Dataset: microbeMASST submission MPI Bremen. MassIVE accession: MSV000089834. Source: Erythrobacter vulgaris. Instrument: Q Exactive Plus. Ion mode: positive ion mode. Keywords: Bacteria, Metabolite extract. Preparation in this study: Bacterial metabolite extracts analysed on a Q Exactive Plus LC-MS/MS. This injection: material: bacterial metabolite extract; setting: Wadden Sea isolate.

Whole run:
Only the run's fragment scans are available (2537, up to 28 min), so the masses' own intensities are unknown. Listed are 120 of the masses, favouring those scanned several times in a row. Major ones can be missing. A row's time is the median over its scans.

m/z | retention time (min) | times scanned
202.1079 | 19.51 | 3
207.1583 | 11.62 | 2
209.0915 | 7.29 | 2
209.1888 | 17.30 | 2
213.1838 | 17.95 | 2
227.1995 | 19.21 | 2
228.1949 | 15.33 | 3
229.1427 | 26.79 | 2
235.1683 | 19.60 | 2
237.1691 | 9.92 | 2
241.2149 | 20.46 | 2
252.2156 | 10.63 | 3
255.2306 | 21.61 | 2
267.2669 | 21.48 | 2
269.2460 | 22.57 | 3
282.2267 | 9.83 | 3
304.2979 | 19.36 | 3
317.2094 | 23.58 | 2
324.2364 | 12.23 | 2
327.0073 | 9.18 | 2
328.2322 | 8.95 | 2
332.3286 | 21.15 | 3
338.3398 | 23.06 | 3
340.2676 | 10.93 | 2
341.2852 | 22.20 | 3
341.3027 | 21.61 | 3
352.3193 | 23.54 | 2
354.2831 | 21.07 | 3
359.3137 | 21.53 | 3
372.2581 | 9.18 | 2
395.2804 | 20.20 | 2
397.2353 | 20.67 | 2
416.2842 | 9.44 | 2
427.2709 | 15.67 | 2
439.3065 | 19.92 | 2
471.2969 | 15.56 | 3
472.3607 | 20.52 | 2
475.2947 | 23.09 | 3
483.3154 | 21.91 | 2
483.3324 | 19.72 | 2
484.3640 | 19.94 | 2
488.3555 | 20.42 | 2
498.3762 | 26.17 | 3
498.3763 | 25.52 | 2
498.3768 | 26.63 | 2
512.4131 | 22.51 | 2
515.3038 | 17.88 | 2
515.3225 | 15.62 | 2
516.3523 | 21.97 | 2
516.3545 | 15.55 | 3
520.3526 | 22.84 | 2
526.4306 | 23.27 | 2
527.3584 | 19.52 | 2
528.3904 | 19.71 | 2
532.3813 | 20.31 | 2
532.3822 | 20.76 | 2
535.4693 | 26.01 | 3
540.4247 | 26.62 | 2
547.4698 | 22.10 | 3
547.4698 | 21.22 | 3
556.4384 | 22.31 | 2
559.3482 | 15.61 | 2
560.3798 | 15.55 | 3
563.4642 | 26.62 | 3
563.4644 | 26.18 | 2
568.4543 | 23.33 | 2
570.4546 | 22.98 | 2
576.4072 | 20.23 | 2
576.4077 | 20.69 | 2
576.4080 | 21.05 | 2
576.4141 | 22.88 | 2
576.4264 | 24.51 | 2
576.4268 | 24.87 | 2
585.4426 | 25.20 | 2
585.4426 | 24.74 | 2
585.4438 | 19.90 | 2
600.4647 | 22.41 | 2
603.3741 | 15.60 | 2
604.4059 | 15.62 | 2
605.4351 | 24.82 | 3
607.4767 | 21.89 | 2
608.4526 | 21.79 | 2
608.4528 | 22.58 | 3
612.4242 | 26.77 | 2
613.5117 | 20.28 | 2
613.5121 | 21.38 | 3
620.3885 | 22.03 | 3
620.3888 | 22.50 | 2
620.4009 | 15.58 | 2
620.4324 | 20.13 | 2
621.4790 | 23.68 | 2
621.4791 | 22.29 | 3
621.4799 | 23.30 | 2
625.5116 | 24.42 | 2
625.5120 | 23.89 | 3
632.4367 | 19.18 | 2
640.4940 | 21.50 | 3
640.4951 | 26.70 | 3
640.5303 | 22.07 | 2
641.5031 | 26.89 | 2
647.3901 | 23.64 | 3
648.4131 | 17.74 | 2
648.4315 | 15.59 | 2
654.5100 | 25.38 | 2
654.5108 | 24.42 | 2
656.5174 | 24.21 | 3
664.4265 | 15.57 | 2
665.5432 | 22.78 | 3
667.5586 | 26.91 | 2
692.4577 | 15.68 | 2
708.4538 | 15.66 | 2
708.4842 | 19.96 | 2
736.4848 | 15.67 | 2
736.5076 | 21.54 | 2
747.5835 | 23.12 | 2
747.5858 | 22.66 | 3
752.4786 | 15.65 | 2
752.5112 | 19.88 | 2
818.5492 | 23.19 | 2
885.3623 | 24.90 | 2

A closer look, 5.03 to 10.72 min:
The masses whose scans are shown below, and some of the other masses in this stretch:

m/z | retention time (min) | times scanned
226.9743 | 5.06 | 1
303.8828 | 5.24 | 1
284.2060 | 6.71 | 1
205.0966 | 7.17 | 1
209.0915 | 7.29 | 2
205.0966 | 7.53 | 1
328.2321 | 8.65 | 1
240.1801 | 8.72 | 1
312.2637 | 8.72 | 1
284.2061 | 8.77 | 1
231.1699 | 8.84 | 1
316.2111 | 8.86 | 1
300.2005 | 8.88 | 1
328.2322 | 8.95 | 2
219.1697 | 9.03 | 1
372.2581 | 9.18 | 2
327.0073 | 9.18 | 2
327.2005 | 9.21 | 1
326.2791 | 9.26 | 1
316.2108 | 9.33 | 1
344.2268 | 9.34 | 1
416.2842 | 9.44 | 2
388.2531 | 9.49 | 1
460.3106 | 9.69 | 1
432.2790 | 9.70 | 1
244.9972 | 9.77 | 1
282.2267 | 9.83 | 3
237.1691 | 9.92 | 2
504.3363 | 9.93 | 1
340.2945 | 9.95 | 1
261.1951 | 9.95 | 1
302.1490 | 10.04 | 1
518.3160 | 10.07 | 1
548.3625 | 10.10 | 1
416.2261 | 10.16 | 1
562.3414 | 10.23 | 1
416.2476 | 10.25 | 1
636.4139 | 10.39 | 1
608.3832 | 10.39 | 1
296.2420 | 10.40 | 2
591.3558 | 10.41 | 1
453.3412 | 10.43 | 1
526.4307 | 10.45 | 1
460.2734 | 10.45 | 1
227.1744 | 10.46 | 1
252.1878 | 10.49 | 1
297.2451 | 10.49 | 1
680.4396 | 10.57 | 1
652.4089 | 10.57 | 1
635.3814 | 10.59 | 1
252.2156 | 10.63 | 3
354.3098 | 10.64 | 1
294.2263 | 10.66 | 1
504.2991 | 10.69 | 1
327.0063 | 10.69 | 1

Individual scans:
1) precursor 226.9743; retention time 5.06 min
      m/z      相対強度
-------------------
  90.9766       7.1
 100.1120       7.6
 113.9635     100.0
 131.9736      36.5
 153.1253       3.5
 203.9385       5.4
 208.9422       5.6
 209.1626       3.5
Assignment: Likely inorganic or metal-containing ion. Estimated probability 0.80.

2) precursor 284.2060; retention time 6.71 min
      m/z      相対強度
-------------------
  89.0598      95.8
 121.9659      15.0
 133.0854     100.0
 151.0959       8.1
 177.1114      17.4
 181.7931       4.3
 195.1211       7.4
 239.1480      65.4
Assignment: [M+NH4]+ of C12H26O6; best candidate, uncertain: 3,6,9,12,15-Pentaoxaheptadecan-1-ol, CCOCCOCCOCCOCCOCCO. Estimated probability 0.54. Likely class: Organooxygen compounds.
Ranked candidates for C12H26O6 [M+NH4]+:
- 3,6,9,12,15-Pentaoxaheptadecan-1-ol, CCOCCOCCOCCOCCOCCO 0.54
- something else 0.46
Peak assignments:
- 239.1480 C10H23O6+ (loss of C2H7N)
- 151.0959 C6H15O4+
- 133.0854 C6H13O3+
- 89.0598 C4H9O2+

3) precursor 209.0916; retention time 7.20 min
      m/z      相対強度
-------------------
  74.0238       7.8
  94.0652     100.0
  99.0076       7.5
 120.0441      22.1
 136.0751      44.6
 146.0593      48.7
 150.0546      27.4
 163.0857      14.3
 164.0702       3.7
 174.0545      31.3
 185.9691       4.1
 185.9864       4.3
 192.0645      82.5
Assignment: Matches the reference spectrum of Kynurenine. Formula C10H12N2O3, ion [M+H]+, structure Nc1ccccc1C(=O)CC(N)C(=O)O. (Organic oxygen compounds > Organooxygen compounds).
Peak assignments:
- 192.0645 C10H10NO3+ (loss of NH3)
- 174.0545 C10H8NO2+ (loss of H2O + NH3)
- 164.0702 C9H10NO2+ (loss of CH3NO)
- 163.0857 C9H11N2O+ (loss of CH2O2)
- 150.0546 C8H8NO2+ (loss of C2H5NO)
- 146.0593 C9H8NO+ (loss of CH5NO2)
- 136.0751 C8H10NO+ (piece *CC(=O)c1ccccc1N)
- 120.0441 C7H6NO+ (piece *C(=O)c1ccccc1N)
- 99.0076 C4H3O3+
- 94.0652 C6H8N+ (piece *c1ccccc1N)
- 74.0238 C2H4NO2+

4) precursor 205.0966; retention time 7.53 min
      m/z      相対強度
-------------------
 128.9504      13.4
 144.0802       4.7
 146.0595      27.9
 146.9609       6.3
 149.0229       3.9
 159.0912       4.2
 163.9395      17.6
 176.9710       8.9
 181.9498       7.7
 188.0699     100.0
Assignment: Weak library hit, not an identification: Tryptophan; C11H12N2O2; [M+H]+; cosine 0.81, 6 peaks. Tentative formulas, best first: C11H13N2O2+, score 0.97. The first would be C11H12N2O2 as [M+H]+. Assuming C11H13N2O2+: fragment formulas: 188.0699 C11H10NO2+, 159.0912 C10H11N2+, 146.0595 C9H8NO+, 144.0802 C10H10N+. Losses from the precursor: NH3 to 188.0699.

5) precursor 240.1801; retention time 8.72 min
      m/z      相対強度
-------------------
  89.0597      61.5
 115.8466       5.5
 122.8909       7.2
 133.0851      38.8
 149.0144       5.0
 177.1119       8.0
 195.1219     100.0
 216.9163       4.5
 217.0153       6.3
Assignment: Ion C10H26NO5+, likely [M+NH4]+ of C10H22O5; structure open. Estimated probability 0.94. Likely class: Organooxygen compounds.
Ranked candidates for C10H22O5 [M+NH4]+:
- 3,6,9,12-Tetraoxatetradecan-1-ol, CCOCCOCCOCCOCCO 0.58
- something else 0.42
Peak assignments:
- 195.1219 C8H19O5+ (loss of C2H7N)
- 177.1119 C8H17O4+
- 89.0597 C4H9O2+

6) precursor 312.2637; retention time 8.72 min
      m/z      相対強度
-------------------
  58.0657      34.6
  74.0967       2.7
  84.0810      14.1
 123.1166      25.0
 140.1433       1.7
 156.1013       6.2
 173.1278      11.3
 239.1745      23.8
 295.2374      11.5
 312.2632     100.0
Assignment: Ion C17H34N3O2+, likely [M+H]+ of C17H33N3O2; structure open. Estimated probability 0.99. Likely class: Fatty Acyls.
Ranked candidates for C17H33N3O2 [M+H]+:
- CC1(C)CC(NC(=O)CCCCCCC(N)=O)CC(C)(C)N1 (in silico) 0.19
- something else 0.81
Peak assignments:
- 312.2632 C17H34N3O2+ (precursor)
- 295.2374 C17H31N2O2+ (loss of NH3)
- 239.1745 C13H23N2O2+ (loss of C4H11N)
- 173.1278 C8H17N2O2+
- 156.1013 C8H14NO2+
- 140.1433 C9H18N+
- 123.1166 C9H15+
- 84.0810 C5H10N+
- 74.0967 C4H12N+
- 58.0657 C3H8N+

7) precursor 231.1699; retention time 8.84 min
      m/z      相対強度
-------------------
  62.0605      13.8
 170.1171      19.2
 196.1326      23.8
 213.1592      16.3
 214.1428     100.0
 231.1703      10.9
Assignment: [M+H]+ of C11H22N2O3; best candidate, uncertain: N'-(2-hydroxyethyl)nonanediamide, NC(=O)CCCCCCCC(=O)NCCO. Estimated probability 0.50.
Ranked candidates for C11H22N2O3 [M+H]+:
- N'-(2-hydroxyethyl)nonanediamide, NC(=O)CCCCCCCC(=O)NCCO 0.50
- something else 0.50
Peak assignments:
- 231.1703 C11H23N2O3+ (precursor)
- 214.1428 C11H20NO3+ (loss of NH3)
- 213.1592 C11H21N2O2+ (loss of H2O)
- 196.1326 C11H18NO2+ (loss of H2O + NH3)
- 170.1171 C9H16NO2+ (loss of C2H7NO)
- 62.0605 C2H8NO+

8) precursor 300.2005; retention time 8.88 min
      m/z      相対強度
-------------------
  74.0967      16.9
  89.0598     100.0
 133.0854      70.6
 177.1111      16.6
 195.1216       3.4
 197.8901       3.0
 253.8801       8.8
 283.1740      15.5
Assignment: Best structure, with high confidence: Hexaethylene glycol, OCCOCCOCCOCCOCCOCCO (C12H26O7, [M+NH4]+). Estimated probability 0.92. Likely class: Organooxygen compounds.
Ranked candidates for C12H26O7 [M+NH4]+:
- Hexaethylene glycol, OCCOCCOCCOCCOCCOCCO 0.92
- something else 0.08
Peak assignments:
- 283.1740 C12H27O7+ (loss of NH3)
- 133.0854 C6H13O3+ (piece *CCOCCOCCO)
- 89.0598 C4H9O2+ (piece *CCOCCO)

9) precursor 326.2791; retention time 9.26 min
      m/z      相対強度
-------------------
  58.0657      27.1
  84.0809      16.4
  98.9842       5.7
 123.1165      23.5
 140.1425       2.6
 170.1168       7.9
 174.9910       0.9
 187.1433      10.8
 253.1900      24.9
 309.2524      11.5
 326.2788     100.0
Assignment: Ion C18H36N3O2+, likely [M+H]+ of C18H35N3O2; structure open. Estimated probability 0.99. Likely class: Fatty Acyls.
Ranked candidates for C18H35N3O2 [M+H]+:
- CC1(C)CC(NC(=O)CCCCCCCC(N)=O)CC(C)(C)N1 (in silico) 0.19
- something else 0.81
Peak assignments:
- 326.2788 C18H36N3O2+ (precursor)
- 309.2524 C18H33N2O2+ (loss of NH3)
- 253.1900 C14H25N2O2+ (loss of C4H11N)
- 187.1433 C9H19N2O2+
- 170.1168 C9H16NO2+
- 140.1425 C9H18N+
- 123.1165 C9H15+
- 84.0809 C5H10N+
- 58.0657 C3H8N+

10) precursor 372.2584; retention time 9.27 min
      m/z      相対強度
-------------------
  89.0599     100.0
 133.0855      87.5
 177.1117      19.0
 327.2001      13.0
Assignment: Ion C16H38NO8+, likely [M+NH4]+ of C16H34O8; structure open. Estimated probability 0.94. Likely class: Organooxygen compounds.
Ranked candidates for C16H34O8 [M+NH4]+:
- CCOCCOCCOCCOCCOCCOCCOCCO 0.20
- something else 0.80
Peak assignments:
- 327.2001 C14H31O8+ (loss of C2H7N)
- 177.1117 C8H17O4+
- 133.0855 C6H13O3+
- 89.0599 C4H9O2+

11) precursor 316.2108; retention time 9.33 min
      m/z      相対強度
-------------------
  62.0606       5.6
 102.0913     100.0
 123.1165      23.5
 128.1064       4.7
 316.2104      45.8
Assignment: Ion C16H30NO5+, likely [M+H]+ of C16H29NO5; structure open. Estimated probability 0.90. Likely class: Fatty Acyls.
Ranked candidates for C16H29NO5 [M+H]+:
- COC(=O)CCC(=O)OCCN1C(C)(C)CC(O)CC1(C)C 0.11
- CC1(C)CC(OC(=O)CCCC(=O)O)CC(C)(C)N1CCO (in silico) 0.03
- COC(=O)CCC(=O)OC1CC(C)(C)N(CCO)C(C)(C)C1 (in silico) 0.03
- something else 0.83
Peak assignments:
- 316.2104 C16H30NO5+ (precursor)
- 128.1064 C7H14NO+
- 123.1165 C9H15+
- 102.0913 C5H12NO+
- 62.0606 C2H8NO+

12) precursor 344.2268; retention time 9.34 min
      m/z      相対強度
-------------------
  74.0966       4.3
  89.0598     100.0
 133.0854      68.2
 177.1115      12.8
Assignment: Best structure, with high confidence: heptaethylene glycol, OCCOCCOCCOCCOCCOCCOCCO (C14H30O8, [M+NH4]+). Estimated probability 0.94. Likely class: Organooxygen compounds.
Ranked candidates for C14H30O8 [M+NH4]+:
- heptaethylene glycol, OCCOCCOCCOCCOCCOCCOCCO 0.94
- something else 0.06
Peak assignments:
- 177.1115 C8H17O4+ (piece *CCOCCOCCOCCO)
- 133.0854 C6H13O3+ (piece *CCOCCOCCO)
- 89.0598 C4H9O2+ (piece *CCOCCO)

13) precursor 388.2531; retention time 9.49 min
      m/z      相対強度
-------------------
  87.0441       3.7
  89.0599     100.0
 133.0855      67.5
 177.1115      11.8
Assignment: Best structure, with high confidence: Octaethylene glycol, OCCOCCOCCOCCOCCOCCOCCOCCO (C16H34O9, [M+NH4]+). Estimated probability 0.91. Likely class: Organooxygen compounds.
Ranked candidates for C16H34O9 [M+NH4]+:
- Octaethylene glycol, OCCOCCOCCOCCOCCOCCOCCOCCO 0.91
- something else 0.09
Peak assignments:
- 177.1115 C8H17O4+ (piece *CCOCCOCCOCCO)
- 133.0855 C6H13O3+ (piece *CCOCCOCCO)
- 89.0599 C4H9O2+ (piece *CCOCCO)

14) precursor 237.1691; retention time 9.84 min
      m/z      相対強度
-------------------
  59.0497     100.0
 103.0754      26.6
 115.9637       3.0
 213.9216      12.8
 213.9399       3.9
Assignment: Ion C11H25O5+, likely [M+H]+ of C11H24O5; structure open. Estimated probability 0.89. Likely class: Organooxygen compounds. A better scan would help confirm this.
Ranked candidates for C11H24O5 [M+H]+:
- 1-[1-[2-(2-methoxyethoxy)ethoxy]propan-2-yloxy]propan-2-ol, COCCOCCOCC(C)OCC(C)O 0.09
- COCCOCCOCC(C)OCCOC (in silico) 0.05
- COCCOCCCOCCOCCOC (in silico) 0.03
- 2-[2-[2-(2-methoxyethoxy)ethoxy]propoxy]propan-1-ol, COCCOCCOC(C)COC(C)CO 0.03
- something else 0.80
Peak assignments:
- 103.0754 C5H11O2+
- 59.0497 C3H7O+

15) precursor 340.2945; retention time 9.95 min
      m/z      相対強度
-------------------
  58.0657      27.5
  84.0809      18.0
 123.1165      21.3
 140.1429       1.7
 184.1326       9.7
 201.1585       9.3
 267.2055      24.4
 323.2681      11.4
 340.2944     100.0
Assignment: Ion C19H38N3O2+, likely [M+H]+ of C19H37N3O2; structure open. Estimated probability 0.99.
Ranked candidates for C19H37N3O2 [M+H]+:
- CC1(C)CC(NC(=O)CCCCCCCCC(N)=O)CC(C)(C)N1 (in silico) 0.17
- something else 0.83
Peak assignments:
- 340.2944 C19H38N3O2+ (precursor)
- 323.2681 C19H35N2O2+ (loss of NH3)
- 267.2055 C15H27N2O2+ (loss of C4H11N)
- 201.1585 C10H21N2O2+
- 184.1326 C10H18NO2+
- 140.1429 C9H18N+
- 123.1165 C9H15+
- 84.0809 C5H10N+
- 58.0657 C3H8N+

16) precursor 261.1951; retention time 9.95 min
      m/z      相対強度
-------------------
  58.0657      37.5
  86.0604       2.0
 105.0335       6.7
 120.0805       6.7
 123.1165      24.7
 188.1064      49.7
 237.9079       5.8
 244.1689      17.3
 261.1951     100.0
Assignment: The ion is C16H25N2O+. Estimated probability 1.00. Likely class: Benzene and substituted derivatives.
Peak assignments:
- 261.1951 C16H25N2O+ (precursor)
- 244.1689 C16H22NO+ (loss of NH3)
- 188.1064 C12H14NO+ (loss of C4H11N)
- 123.1165 C9H15+
- 120.0805 C8H10N+
- 105.0335 C7H5O+
- 58.0657 C3H8N+

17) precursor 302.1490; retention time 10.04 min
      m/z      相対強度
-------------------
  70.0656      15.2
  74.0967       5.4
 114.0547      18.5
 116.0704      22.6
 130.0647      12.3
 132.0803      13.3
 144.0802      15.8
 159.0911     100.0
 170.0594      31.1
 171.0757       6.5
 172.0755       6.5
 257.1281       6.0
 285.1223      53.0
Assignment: Tentative: trp-pro (C16H19N3O3, [M+H]+), NC(Cc1c[nH]c2ccccc12)C(=O)N1CCCC1C(=O)O, or a close isomer. Compound class: Carboxylic acids and derivatives.
Peak assignments:
- 285.1223 C16H17N2O3+ (loss of NH3)
- 257.1281 C15H17N2O2+ (loss of CH3NO)
- 170.0594 C11H8NO+
- 159.0911 C10H11N2+
- 144.0802 C10H10N+
- 132.0803 C9H10N+

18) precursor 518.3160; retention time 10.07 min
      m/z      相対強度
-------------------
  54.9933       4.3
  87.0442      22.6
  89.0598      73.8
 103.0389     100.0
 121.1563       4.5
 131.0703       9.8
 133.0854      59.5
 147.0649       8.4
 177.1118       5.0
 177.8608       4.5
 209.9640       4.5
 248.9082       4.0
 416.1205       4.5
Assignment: Ion C22H48NO12+, likely [M+NH4]+ of C22H44O12; structure open. Estimated probability 0.92. Likely class: Carboxylic acids and derivatives.
Ranked candidates for C22H44O12 [M+NH4]+:
- CCOC(=O)COCCOCCOCCOCCOCCOCCOCCOCCOCCO (in silico) 0.20
- COC(=O)CCOCCOCCOCCOCCOCCOCCOCCOCCOCCO 0.03
- something else 0.77
Peak assignments:
- 177.1118 C8H17O4+
- 147.0649 C6H11O4+
- 133.0854 C6H13O3+
- 131.0703 C6H11O3+
- 103.0389 C4H7O3+
- 89.0598 C4H9O2+
- 87.0442 C4H7O2+

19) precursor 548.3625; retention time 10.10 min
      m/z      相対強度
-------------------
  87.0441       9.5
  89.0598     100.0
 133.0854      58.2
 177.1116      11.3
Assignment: Ion C24H54NO12+, likely [M+NH4]+ of C24H50O12; structure open. Estimated probability 0.94. Likely class: Organooxygen compounds.
Ranked candidates for C24H50O12 [M+NH4]+:
- CCOCCOCCOCCOCCOCCOCCOCCOCCOCCOCCOCCO (in silico) 0.13
- something else 0.87
Peak assignments:
- 177.1116 C8H17O4+
- 133.0854 C6H13O3+
- 89.0598 C4H9O2+
- 87.0441 C4H7O2+

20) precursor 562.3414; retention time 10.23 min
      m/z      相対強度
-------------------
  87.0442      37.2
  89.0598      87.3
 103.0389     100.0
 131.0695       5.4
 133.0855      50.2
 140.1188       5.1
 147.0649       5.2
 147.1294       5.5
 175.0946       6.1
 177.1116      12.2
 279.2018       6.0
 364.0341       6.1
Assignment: Ion C24H52NO13+, likely [M+NH4]+ of C24H48O13; structure open. Estimated probability 0.98. Likely class: Carboxylic acids and derivatives.
Ranked candidates for C24H48O13 [M+NH4]+:
- CCOC(=O)COCCOCCOCCOCCOCCOCCOCCOCCOCCOCCO (in silico) 0.19
- COC(=O)CCOCCOCCOCCOCCOCCOCCOCCOCCOCCOCCO 0.03
- something else 0.78
Peak assignments:
- 177.1116 C8H17O4+
- 147.0649 C6H11O4+
- 133.0855 C6H13O3+
- 131.0695 C6H11O3+
- 103.0389 C4H7O3+
- 89.0598 C4H9O2+
- 87.0442 C4H7O2+

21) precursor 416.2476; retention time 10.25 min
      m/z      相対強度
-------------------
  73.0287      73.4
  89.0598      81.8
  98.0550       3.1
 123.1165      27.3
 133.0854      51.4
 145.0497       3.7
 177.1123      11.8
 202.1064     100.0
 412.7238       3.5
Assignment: Tentative composition C17H38NO10+. Estimated probability 0.84. Likely class: Carboxylic acids and derivatives. A better scan would help confirm this.
Peak assignments:
- 202.1064 C9H16NO4+
- 177.1123 C8H17O4+
- 133.0854 C6H13O3+
- 123.1165 C9H15+
- 89.0598 C4H9O2+
- 73.0287 C3H5O2+

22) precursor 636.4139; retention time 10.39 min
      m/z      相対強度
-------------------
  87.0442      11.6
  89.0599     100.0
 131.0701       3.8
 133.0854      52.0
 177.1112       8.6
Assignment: Ion C28H62NO14+, likely [M+NH4]+ of C28H58O14; structure open. Estimated probability 0.94. Likely class: Organooxygen compounds.
Ranked candidates for C28H58O14 [M+NH4]+:
- CCOCCOCCOCCOCCOCCOCCOCCOCCOCCOCCOCCOCCOCCO 0.19
- OCCOCCOCCOCCOCCOCCOCCCCOCCOCCOCCOCCOCCOCCO (in silico) 0.13
- something else 0.68
Peak assignments:
- 177.1112 C8H17O4+
- 133.0854 C6H13O3+
- 89.0599 C4H9O2+
- 87.0442 C4H7O2+

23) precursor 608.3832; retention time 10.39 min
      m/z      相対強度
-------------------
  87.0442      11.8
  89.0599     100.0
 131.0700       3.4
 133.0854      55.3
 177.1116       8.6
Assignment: Best structure, with high confidence: HO-PEG13-OH, OCCOCCOCCOCCOCCOCCOCCOCCOCCOCCOCCOCCOCCO (C26H54O14, [M+NH4]+). Estimated probability 0.97. Likely class: Organooxygen compounds.
Ranked candidates for C26H54O14 [M+NH4]+:
- HO-PEG13-OH, OCCOCCOCCOCCOCCOCCOCCOCCOCCOCCOCCOCCOCCO 0.97
- something else 0.03
Peak assignments:
- 177.1116 C8H17O4+ (piece *CCOCCOCCOCCO)
- 133.0854 C6H13O3+ (piece *CCOCCOCCO)
- 89.0599 C4H9O2+ (piece *CCOCCO)
- 87.0442 C4H7O2+

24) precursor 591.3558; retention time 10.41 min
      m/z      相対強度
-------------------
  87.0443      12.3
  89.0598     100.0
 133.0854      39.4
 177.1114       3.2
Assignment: Elutes with scan 23, and together they fit one molecule, C26H54O14, as [M+NH4]+ there and [M+H]+ here. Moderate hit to HO-PEG13-OH, C(COCCOCCOCCOCCO)OCCOCCOCCOCCOCCOCCOCCOCCO; C26H54O14 as [M+H]+. The formula is firmer than the structure.
Peak assignments:
- 177.1114 C8H17O4+
- 133.0854 C6H13O3+
- 89.0598 C4H9O2+
- 87.0443 C4H7O2+

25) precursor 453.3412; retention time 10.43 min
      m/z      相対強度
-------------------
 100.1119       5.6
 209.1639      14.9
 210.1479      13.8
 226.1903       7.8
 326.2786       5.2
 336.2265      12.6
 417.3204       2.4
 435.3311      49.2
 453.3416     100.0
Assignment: The ion is C24H45N4O4+. Estimated probability 1.00. Likely class: Lactams.
Peak assignments:
- 453.3416 C24H45N4O4+ (precursor)
- 435.3311 C24H43N4O3+ (loss of H2O)
- 417.3204 C24H41N4O2+ (loss of 2 H2O)
- 336.2265 C18H30N3O3+
- 326.2786 C18H36N3O2+
- 226.1903 C12H24N3O+
- 210.1479 C12H20NO2+
- 209.1639 C12H21N2O+
- 100.1119 C6H14N+

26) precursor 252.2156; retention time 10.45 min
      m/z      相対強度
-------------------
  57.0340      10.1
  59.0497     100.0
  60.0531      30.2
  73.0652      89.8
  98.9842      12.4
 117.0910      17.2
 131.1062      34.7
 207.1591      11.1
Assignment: Ion C12H30NO4+, likely [M+NH4]+ of C12H26O4; structure open. Estimated probability 0.93. Likely class: Organooxygen compounds.
Peak assignments:
- 207.1591 C10H23O4+ (loss of C2H7N)
- 131.1062 C7H15O2+
- 117.0910 C6H13O2+
- 73.0652 C4H9O+
- 59.0497 C3H7O+
- 57.0340 C3H5O+

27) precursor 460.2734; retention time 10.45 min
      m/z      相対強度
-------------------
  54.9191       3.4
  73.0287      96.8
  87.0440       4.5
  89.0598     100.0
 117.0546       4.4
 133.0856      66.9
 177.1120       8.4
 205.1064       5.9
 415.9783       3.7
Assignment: Ion C19H42NO11+, likely [M+NH4]+ of C19H38O11; structure open. Estimated probability 0.96. Likely class: Carboxylic acids and derivatives.
Ranked candidates for C19H38O11 [M+NH4]+:
- O=COCCOCCOCCOCCOCCOCCOCCOCCOCCO (in silico) 0.21
- something else 0.79
Peak assignments:
- 205.1064 C9H17O5+
- 177.1120 C8H17O4+
- 133.0856 C6H13O3+
- 117.0546 C5H9O3+
- 89.0598 C4H9O2+
- 87.0440 C4H7O2+
- 73.0287 C3H5O2+

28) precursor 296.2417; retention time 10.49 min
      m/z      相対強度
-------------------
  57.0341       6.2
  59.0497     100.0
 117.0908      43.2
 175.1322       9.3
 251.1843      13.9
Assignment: Ion C14H34NO5+, likely [M+NH4]+ of C14H30O5; structure open. Estimated probability 0.71.
Ranked candidates for C14H30O5 [M+NH4]+:
- CCOCC(C)OCC(C)OCC(C)OCC(C)O 0.27
- 2-[2-[2-(2-ethoxypropoxy)propoxy]propoxy]propan-1-ol, CCOC(C)COC(C)COC(C)COC(C)CO 0.08
- CCOCCCOCCCOCCCOCCCO (in silico) 0.03
- something else 0.62
Peak assignments:
- 251.1843 C12H27O5+ (loss of C2H7N)
- 117.0908 C6H13O2+
- 59.0497 C3H7O+
- 57.0341 C3H5O+

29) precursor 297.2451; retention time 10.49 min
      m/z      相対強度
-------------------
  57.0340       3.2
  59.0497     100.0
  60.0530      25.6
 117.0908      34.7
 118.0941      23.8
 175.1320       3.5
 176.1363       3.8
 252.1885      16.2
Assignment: Tentative composition C14H34NO5+. The selected precursor is its M+1 isotope peak. Estimated probability 0.67.

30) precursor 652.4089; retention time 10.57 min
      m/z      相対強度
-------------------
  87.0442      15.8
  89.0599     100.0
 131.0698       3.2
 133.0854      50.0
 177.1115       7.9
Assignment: C28H58O15, [M+NH4]+: HO-PEG14-OH or an isomer (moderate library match). OCCOCCOCCOCCOCCOCCOCCOCCOCCOCCOCCOCCOCCOCCO.
Peak assignments:
- 177.1115 C8H17O4+
- 133.0854 C6H13O3+
- 131.0698 C6H11O3+
- 89.0599 C4H9O2+
- 87.0442 C4H7O2+

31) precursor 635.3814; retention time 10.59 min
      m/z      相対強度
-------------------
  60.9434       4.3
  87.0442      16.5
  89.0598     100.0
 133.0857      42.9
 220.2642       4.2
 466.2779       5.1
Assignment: Comes out with scan 30, and the two masses fit one molecule, C28H58O15, as [M+NH4]+ there and [M+H]+ here. Likely HO-PEG14-OH, OCCOCCOCCOCCOCCOCCOCCOCCOCCOCCOCCOCCOCCOCCO (C28H58O15, [M+H]+). Estimated probability 0.82. Likely class: Organooxygen compounds.
Ranked candidates for C28H58O15 [M+H]+:
- HO-PEG14-OH, OCCOCCOCCOCCOCCOCCOCCOCCOCCOCCOCCOCCOCCOCCO 0.82
- something else 0.18
Peak assignments:
- 133.0857 C6H13O3+ (piece *CCOCCOCCO)
- 89.0598 C4H9O2+ (piece *CCOCCO)
- 87.0442 C4H7O2+

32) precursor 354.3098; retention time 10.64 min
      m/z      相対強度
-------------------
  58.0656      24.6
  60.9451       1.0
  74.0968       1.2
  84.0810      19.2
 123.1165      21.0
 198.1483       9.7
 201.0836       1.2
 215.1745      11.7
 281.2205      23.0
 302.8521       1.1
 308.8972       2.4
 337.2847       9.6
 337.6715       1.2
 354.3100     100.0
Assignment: Ion C20H40N3O2+, likely [M+H]+ of C20H39N3O2; structure open. Estimated probability 0.99. Likely class: Fatty Acyls.
Ranked candidates for C20H39N3O2 [M+H]+:
- CC1(C)CC(NC(=O)CCCCCCCCCC(N)=O)CC(C)(C)N1 (in silico) 0.20
- something else 0.80
Peak assignments:
- 354.3100 C20H40N3O2+ (precursor)
- 337.2847 C20H37N2O2+ (loss of NH3)
- 215.1745 C11H23N2O2+
- 198.1483 C11H20NO2+
- 123.1165 C9H15+
- 84.0810 C5H10N+
- 74.0968 C4H12N+
- 58.0656 C3H8N+

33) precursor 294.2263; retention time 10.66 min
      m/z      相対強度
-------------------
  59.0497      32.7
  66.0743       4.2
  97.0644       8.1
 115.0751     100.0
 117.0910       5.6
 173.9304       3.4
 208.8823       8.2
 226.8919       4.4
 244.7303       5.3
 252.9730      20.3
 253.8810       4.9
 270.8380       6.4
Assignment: Ion C14H32NO5+, likely [M+NH4]+ of C14H28O5; structure open. Estimated probability 0.93.
Peak assignments:
- 117.0910 C6H13O2+
- 115.0751 C6H11O2+
- 97.0644 C6H9O+
- 59.0497 C3H7O+

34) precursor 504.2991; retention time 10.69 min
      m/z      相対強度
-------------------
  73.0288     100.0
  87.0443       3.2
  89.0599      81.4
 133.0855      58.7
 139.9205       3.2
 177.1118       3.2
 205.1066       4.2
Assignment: Ion C21H46NO12+, likely [M+NH4]+ of C21H42O12; structure open. Estimated probability 0.93. Likely class: Carboxylic acids and derivatives.
Peak assignments:
- 205.1066 C9H17O5+
- 133.0855 C6H13O3+
- 89.0599 C4H9O2+
- 73.0288 C3H5O2+

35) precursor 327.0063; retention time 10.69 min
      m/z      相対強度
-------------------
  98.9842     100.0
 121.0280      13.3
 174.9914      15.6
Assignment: The ion is C9H19Cl3O4P+.

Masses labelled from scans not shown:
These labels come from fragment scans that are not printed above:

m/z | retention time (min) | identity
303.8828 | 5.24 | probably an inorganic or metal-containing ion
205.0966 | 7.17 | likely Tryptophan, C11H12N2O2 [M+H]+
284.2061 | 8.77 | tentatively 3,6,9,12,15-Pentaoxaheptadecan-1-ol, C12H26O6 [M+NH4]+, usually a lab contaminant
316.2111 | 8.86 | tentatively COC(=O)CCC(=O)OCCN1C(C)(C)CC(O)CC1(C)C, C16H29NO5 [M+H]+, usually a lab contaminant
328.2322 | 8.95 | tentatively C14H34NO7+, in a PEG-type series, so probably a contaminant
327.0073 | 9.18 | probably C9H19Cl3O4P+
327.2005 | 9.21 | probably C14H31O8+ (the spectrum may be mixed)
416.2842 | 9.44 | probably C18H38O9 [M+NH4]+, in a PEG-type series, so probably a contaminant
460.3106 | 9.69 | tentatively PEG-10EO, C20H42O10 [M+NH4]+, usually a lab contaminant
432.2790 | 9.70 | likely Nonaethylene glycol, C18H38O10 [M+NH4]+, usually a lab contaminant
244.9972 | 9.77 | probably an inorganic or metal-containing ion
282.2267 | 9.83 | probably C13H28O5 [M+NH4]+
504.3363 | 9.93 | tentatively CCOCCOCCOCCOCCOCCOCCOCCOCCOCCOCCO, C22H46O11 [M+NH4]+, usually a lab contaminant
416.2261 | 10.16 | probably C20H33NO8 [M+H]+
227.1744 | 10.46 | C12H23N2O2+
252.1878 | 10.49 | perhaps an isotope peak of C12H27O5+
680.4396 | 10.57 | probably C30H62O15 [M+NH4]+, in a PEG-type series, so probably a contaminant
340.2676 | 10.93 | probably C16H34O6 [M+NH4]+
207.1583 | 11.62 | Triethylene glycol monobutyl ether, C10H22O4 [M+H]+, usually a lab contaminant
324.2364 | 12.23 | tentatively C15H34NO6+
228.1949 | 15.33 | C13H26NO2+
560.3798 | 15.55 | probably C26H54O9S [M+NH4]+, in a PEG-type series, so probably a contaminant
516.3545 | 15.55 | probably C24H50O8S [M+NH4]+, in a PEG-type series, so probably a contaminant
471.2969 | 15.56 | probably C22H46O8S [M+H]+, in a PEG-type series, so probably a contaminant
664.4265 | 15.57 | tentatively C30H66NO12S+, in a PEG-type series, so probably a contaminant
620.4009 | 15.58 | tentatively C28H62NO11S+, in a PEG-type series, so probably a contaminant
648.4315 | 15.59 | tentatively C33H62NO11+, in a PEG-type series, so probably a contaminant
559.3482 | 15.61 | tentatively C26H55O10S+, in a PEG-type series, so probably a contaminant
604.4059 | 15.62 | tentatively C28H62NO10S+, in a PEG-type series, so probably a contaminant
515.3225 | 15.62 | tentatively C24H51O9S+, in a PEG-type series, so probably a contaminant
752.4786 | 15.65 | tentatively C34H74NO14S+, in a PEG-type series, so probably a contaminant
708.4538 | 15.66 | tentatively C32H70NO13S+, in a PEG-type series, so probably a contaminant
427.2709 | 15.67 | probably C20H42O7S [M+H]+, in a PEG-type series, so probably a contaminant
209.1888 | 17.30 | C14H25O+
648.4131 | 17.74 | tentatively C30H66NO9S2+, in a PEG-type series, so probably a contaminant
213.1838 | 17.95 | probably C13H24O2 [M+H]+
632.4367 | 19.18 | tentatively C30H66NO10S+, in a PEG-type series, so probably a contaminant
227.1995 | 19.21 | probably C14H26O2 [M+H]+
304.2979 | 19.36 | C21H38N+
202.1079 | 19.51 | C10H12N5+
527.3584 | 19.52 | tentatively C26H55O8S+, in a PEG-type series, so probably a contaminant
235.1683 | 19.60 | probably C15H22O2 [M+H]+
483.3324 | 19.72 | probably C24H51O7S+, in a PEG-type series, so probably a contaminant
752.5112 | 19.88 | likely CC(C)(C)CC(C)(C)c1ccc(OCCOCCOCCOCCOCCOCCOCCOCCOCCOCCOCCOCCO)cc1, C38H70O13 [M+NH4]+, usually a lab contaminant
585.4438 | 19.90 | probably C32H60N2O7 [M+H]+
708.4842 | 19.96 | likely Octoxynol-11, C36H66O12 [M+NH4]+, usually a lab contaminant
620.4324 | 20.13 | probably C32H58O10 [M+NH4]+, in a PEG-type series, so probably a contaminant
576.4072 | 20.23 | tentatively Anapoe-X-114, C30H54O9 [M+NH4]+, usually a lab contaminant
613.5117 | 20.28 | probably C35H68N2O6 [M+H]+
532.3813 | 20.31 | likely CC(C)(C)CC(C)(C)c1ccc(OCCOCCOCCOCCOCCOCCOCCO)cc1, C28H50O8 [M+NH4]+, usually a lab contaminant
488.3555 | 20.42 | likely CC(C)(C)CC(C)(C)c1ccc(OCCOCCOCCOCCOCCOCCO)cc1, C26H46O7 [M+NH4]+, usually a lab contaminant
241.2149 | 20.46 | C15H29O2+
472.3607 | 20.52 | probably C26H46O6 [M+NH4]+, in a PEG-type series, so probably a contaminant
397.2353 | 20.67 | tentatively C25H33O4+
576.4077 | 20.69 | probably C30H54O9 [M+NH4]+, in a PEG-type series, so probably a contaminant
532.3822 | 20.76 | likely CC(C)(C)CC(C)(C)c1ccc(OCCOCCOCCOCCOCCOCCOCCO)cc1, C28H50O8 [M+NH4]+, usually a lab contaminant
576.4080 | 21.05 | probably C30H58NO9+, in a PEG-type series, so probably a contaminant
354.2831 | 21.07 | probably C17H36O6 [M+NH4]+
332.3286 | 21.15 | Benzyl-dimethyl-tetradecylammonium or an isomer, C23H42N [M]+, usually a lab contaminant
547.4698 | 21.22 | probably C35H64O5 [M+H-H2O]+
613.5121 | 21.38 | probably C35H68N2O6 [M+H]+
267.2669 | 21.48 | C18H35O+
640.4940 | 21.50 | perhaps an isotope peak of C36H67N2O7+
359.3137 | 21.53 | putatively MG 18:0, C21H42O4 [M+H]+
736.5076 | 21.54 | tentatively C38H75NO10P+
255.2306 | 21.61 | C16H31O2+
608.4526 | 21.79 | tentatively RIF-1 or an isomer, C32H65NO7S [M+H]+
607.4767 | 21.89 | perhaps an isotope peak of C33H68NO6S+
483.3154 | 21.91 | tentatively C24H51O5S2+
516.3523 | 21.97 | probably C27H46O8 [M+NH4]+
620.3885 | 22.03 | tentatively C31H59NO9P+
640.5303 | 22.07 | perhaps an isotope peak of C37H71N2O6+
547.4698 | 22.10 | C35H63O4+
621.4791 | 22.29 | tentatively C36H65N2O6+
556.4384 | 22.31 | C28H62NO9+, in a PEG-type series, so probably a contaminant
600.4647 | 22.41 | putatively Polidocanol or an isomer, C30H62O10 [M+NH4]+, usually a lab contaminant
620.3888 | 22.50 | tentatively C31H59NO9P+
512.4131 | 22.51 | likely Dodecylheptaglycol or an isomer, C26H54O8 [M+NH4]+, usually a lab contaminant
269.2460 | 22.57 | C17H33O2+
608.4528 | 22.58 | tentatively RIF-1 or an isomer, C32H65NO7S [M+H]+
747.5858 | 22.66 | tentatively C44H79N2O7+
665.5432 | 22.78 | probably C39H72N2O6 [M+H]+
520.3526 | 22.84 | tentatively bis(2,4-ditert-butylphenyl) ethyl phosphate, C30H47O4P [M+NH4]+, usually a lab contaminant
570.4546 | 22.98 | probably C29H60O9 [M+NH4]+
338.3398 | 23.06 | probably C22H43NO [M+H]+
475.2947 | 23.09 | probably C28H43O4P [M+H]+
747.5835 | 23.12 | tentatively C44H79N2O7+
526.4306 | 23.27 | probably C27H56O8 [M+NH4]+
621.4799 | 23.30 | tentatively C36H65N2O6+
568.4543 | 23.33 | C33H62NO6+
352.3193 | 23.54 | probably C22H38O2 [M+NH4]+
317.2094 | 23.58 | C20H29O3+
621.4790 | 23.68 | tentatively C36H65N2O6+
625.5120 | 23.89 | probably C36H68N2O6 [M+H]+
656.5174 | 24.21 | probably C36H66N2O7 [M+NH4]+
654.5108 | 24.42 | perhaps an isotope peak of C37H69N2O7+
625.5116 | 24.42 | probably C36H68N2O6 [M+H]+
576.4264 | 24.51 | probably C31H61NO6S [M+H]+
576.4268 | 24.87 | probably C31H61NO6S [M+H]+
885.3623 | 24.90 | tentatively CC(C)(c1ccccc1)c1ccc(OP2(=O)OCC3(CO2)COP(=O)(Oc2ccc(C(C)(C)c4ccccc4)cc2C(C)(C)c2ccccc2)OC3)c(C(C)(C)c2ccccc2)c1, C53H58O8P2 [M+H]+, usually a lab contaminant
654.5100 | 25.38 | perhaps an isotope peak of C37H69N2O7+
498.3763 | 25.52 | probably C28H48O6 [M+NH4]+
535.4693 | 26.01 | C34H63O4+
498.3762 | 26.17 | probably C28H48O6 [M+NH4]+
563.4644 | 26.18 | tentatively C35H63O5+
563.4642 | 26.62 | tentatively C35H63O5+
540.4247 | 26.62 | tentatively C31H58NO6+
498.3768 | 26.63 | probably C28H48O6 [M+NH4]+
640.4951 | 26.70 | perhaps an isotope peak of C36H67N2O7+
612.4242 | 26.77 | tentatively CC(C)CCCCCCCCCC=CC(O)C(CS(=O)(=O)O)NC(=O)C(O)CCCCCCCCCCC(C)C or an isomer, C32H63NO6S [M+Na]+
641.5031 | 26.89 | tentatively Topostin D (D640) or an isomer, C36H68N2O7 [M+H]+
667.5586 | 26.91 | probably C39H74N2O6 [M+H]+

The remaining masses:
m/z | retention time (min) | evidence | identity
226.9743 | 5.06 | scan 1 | probably an inorganic or metal-containing ion
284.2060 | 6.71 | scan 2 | tentatively 3,6,9,12,15-Pentaoxaheptadecan-1-ol, C12H26O6 [M+NH4]+, usually a lab contaminant
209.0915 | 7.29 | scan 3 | putatively Kynurenine, C10H12N2O3 [M+H]+
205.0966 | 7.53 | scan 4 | not assigned
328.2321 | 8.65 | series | probably an ethoxylated polymer, in a series 44.026 Da apart in neutral mass
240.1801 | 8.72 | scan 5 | probably C10H22O5 [M+NH4]+, in a PEG-type series, so probably a contaminant
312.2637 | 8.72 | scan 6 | probably C17H33N3O2 [M+H]+
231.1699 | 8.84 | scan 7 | tentatively N'-(2-hydroxyethyl)nonanediamide, C11H22N2O3 [M+H]+
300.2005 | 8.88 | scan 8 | Hexaethylene glycol, C12H26O7 [M+NH4]+, usually a lab contaminant
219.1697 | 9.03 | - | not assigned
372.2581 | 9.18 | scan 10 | probably C16H34O8 [M+NH4]+, in a PEG-type series, so probably a contaminant
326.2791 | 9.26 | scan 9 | probably C18H35N3O2 [M+H]+
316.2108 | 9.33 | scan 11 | probably C16H29NO5 [M+H]+
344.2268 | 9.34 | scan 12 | heptaethylene glycol, C14H30O8 [M+NH4]+, usually a lab contaminant
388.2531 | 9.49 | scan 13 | Octaethylene glycol, C16H34O9 [M+NH4]+, usually a lab contaminant
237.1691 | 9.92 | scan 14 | probably C11H24O5 [M+H]+
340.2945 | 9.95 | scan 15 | probably C19H37N3O2 [M+H]+
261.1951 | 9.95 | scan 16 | C16H25N2O+
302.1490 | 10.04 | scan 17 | tentatively trp-pro or an isomer, C16H19N3O3 [M+H]+
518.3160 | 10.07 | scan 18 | probably C22H44O12 [M+NH4]+
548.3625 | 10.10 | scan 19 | probably C24H50O12 [M+NH4]+, in a PEG-type series, so probably a contaminant
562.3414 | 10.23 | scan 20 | probably C24H48O13 [M+NH4]+
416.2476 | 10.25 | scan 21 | tentatively C17H38NO10+
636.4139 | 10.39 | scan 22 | probably C28H58O14 [M+NH4]+, in a PEG-type series, so probably a contaminant
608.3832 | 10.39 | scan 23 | HO-PEG13-OH, C26H54O14 [M+NH4]+, usually a lab contaminant
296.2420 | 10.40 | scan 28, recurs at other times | probably C14H30O5 [M+NH4]+ (perhaps background, or a peak's tail)
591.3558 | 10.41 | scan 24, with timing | probably [M+H]+ of the molecule that gives 608.3832 (HO-PEG13-OH), usually a lab contaminant
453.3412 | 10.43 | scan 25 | C24H45N4O4+
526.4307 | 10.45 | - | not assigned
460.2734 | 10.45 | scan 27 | probably C19H38O11 [M+NH4]+
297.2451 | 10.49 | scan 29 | perhaps an isotope peak of C14H34NO5+
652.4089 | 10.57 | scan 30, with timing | probably [M+NH4]+ of the molecule that gives 635.3814 (likely HO-PEG14-OH), usually a lab contaminant
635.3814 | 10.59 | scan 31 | likely HO-PEG14-OH, C28H58O15 [M+H]+, usually a lab contaminant
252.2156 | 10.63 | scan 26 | probably C12H26O4 [M+NH4]+
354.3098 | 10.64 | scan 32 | probably C20H39N3O2 [M+H]+
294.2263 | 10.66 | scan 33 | probably C14H28O5 [M+NH4]+
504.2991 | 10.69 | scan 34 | probably C21H42O12 [M+NH4]+
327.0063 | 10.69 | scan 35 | probably C9H19Cl3O4P+
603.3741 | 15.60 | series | probably an ethoxylated polymer, in a series 44.026 Da apart in neutral mass
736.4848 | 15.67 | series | probably an ethoxylated polymer, in a series 44.026 Da apart in neutral mass
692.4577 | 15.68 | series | probably an ethoxylated polymer, in a series 44.026 Da apart in neutral mass
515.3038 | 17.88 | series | probably an ethoxylated polymer, in a series 44.026 Da apart in neutral mass
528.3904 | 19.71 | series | probably an ethoxylated polymer, in a series 44.026 Da apart in neutral mass
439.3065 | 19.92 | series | probably an ethoxylated polymer, in a series 44.026 Da apart in neutral mass
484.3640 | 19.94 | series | probably an ethoxylated polymer, in a series 44.026 Da apart in neutral mass
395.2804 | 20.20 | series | probably an ethoxylated polymer, in a series 44.026 Da apart in neutral mass
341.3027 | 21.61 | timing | probably [M+H-H2O]+ of the molecule that gives 359.3137 (putatively MG 18:0)
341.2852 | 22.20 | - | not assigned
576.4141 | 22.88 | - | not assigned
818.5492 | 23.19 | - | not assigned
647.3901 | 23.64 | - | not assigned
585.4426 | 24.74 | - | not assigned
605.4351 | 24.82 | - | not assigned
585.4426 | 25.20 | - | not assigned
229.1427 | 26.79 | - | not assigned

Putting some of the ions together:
- At 10.39 min, 2 masses probably come from one molecule, HO-PEG13-OH (C26H54O14), usually a lab contaminant: 608.3832 [M+NH4]+ and 591.3558 [M+H]+.
- At 10.59 min, 2 masses probably come from one molecule, likely HO-PEG14-OH (C28H58O15), usually a lab contaminant: 635.3814 [M+H]+ and 652.4089 [M+NH4]+.
- At 21.53 min, 2 masses probably come from one molecule, putatively MG 18:0 (C21H42O4): 359.3137 [M+H]+ and 341.3027 [M+H-H2O]+.